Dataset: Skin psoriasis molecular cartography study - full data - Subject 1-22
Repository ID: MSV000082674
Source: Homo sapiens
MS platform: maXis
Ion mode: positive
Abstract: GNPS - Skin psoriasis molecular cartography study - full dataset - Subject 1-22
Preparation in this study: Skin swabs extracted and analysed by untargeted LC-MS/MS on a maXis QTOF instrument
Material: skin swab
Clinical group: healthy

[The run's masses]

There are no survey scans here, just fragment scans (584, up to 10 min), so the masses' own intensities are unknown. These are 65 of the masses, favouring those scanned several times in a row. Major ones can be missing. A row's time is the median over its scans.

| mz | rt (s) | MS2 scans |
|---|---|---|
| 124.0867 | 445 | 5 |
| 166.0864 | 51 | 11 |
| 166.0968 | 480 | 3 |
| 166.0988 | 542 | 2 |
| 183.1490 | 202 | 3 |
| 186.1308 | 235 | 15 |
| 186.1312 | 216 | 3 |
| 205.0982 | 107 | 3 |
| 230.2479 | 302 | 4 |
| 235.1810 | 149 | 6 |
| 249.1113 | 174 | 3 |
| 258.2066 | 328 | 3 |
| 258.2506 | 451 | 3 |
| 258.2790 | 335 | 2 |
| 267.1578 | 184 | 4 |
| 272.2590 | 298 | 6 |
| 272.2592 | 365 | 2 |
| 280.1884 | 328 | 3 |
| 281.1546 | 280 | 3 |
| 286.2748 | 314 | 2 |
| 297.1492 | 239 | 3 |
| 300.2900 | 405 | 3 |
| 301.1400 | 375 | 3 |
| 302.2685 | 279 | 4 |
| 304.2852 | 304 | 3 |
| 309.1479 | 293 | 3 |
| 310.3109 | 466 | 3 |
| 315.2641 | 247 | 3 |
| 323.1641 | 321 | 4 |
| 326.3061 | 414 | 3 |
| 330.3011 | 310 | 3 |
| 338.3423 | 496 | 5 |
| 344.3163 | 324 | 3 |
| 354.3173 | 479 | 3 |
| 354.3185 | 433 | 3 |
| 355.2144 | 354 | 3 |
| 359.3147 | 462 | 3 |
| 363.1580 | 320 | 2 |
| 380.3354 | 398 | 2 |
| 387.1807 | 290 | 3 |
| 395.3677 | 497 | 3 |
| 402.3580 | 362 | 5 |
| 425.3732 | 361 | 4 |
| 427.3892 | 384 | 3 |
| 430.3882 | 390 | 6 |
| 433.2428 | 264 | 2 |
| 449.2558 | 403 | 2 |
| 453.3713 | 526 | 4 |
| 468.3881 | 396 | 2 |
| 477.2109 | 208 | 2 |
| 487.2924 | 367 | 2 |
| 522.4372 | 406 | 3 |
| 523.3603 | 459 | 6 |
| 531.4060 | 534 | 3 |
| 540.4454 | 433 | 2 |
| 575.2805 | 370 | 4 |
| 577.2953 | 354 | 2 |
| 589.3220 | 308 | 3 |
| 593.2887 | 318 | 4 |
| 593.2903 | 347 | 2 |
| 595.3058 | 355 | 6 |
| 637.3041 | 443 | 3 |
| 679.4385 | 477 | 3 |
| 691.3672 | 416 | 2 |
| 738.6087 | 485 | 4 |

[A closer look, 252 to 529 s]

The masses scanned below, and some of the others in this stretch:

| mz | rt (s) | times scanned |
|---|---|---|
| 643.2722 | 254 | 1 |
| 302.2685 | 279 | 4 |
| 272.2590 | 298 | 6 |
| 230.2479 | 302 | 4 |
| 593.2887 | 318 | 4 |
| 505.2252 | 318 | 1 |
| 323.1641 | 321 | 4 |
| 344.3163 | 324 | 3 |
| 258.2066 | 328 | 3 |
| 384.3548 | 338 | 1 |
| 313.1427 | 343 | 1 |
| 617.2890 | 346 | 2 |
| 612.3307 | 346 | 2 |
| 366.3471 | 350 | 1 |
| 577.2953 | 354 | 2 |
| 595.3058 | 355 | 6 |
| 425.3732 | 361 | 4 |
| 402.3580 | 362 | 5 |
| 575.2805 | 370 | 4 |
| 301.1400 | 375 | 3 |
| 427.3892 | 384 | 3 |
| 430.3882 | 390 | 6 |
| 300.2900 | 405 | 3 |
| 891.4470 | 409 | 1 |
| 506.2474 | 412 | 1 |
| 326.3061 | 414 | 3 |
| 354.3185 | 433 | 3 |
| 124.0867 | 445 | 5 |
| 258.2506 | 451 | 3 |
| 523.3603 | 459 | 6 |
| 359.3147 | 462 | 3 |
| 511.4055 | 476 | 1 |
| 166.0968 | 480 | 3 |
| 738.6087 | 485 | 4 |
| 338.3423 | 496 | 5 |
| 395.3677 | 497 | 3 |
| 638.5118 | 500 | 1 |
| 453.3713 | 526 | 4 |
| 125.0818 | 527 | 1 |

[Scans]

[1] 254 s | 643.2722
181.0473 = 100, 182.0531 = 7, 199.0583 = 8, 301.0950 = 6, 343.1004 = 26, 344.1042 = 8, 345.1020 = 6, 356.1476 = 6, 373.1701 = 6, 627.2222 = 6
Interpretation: Composition C34H43O12+; not identified further. This scan alone may not settle the call. Much of the strong signal is not assigned to this ion.

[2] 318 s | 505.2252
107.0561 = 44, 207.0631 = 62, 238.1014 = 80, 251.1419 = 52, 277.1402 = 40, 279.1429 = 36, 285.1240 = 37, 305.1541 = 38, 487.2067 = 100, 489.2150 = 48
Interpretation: No formula scored well. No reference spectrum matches.

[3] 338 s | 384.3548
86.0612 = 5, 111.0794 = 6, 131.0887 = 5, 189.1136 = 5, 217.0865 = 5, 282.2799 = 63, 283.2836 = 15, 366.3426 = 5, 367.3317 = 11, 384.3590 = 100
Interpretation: Ion formula probably C22H46N3O2+. This scan alone may not settle the call.
Candidates for C22H45N3O2 [M+H]+, with the chance of each:
  13% 2-(4-aminobutanoylamino)-2-ethylhexadecanamide, CCCCCCCCCCCCCCC(CC)(NC(=O)CCCN)C(N)=O
  87% not listed
Assigned peaks:
  111.0794 C7H11O+
  282.2799 C18H36NO+
  367.3317 C22H43N2O2+ (NH3 lost)
  384.3590 C22H46N3O2+ precursor

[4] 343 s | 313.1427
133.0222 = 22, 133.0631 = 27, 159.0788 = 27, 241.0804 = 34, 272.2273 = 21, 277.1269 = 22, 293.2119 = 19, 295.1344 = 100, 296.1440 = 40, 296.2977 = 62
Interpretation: Ion formula probably C19H21O4+. Much of the strong signal is not assigned to this ion.

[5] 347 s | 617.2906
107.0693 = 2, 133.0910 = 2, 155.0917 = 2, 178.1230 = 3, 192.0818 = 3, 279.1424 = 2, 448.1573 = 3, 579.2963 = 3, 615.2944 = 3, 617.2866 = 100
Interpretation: Ion formula probably C38H42NaO6+. This ion alone may not settle the call.

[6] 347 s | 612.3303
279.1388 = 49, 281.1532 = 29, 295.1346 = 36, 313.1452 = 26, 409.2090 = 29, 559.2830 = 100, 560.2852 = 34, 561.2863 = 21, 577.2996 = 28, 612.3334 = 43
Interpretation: Ion formula probably C38H46NO6+. This ion alone may not settle the call.
Assigned peaks:
  279.1388 C19H19O2+
  281.1532 C19H21O2+
  559.2830 C38H39O4+ (2 H2O + NH3 lost)
  612.3334 C38H46NO6+ precursor

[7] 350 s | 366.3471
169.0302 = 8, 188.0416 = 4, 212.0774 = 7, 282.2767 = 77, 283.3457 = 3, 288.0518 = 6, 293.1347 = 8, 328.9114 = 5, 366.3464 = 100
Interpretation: Ion formula probably C22H44N3O+. This ion alone may not settle the call.
Assigned peaks:
  282.2767 C18H36NO+ (C4H8N2 lost)
  366.3464 C22H44N3O+ precursor

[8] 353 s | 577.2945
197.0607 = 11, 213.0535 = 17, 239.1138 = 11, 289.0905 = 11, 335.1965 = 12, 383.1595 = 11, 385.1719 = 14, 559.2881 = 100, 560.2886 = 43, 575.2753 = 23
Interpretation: Ion formula probably C38H41O5+. This ion alone may not settle the call.
Assigned peaks:
  197.0607 C13H9O2+
  213.0535 C13H9O3+
  559.2881 C38H39O4+ (H2O lost)

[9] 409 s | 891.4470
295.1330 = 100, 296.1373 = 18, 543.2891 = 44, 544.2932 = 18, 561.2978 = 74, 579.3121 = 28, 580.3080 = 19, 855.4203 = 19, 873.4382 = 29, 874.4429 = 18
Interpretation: Neutral losses: H2O to 873.4382. No formula scored well. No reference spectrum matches.

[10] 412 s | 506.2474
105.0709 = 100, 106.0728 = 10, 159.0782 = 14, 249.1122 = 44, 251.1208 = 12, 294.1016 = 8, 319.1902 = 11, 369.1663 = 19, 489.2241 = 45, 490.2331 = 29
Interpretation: Fragments with one fitting formula: 105.0709 C8H9+. Ranked ion formulas (unconfirmed): C26H40N3O3S2+, score 0.13. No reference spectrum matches.

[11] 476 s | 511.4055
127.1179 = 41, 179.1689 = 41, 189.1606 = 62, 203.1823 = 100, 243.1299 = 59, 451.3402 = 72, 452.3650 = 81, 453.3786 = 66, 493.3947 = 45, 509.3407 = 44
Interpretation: Neutral losses: H2O to 493.3947. No formula scored well. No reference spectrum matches.

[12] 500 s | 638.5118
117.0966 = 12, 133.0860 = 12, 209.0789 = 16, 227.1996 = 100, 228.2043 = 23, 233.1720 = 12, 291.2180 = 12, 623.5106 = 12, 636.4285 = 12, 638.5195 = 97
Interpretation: No formula scored well. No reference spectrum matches.

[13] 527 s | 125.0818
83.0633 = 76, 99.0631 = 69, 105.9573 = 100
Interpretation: Ion formula probably C5H9N4+.

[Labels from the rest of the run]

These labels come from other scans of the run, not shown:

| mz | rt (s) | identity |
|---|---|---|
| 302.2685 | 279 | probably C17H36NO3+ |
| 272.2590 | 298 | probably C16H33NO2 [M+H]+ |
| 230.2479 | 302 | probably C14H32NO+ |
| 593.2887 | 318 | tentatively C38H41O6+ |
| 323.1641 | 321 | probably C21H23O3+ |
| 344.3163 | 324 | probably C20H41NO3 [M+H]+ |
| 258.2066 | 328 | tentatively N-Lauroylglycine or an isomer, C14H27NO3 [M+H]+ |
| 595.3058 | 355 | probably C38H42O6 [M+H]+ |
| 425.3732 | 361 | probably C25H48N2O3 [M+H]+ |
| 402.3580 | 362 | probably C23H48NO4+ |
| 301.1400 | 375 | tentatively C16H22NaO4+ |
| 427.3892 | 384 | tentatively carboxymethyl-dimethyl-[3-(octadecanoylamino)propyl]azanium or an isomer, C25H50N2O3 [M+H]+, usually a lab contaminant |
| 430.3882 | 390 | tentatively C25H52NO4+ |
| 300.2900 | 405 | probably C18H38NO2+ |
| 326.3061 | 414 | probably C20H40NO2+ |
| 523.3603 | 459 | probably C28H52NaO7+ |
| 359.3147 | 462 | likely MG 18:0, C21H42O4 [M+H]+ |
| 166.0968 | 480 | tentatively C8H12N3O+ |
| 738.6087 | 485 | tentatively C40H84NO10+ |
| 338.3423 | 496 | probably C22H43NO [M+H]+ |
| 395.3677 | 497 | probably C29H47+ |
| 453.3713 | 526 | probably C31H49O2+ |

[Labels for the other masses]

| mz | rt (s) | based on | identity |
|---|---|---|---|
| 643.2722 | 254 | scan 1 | probably C34H43O12+ (the spectrum may be mixed) |
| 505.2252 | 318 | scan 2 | unknown |
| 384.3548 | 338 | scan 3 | tentatively C22H46N3O2+ |
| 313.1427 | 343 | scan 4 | tentatively C19H21O4+ (the spectrum may be mixed) |
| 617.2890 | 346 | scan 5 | tentatively C38H42NaO6+ |
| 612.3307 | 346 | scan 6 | tentatively C38H46NO6+ |
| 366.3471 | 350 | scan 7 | tentatively C22H44N3O+ |
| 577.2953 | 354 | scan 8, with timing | probably [M+H-H2O]+ of the molecule that gives 595.3058 (C38H42O6) |
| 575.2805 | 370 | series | likely an ethoxylated polymer, in a series with steps of C2H4O |
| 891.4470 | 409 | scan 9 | unknown |
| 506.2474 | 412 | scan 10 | unknown |
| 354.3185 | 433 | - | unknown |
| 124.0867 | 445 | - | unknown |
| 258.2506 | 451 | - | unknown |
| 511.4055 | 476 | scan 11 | unknown |
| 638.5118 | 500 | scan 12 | unknown |
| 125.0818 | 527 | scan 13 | tentatively C5H9N4+ |

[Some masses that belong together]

- At 355 s, 2 masses probably come from one molecule, C38H42O6: 595.3058 [M+H]+ and 577.2953 [M+H-H2O]+.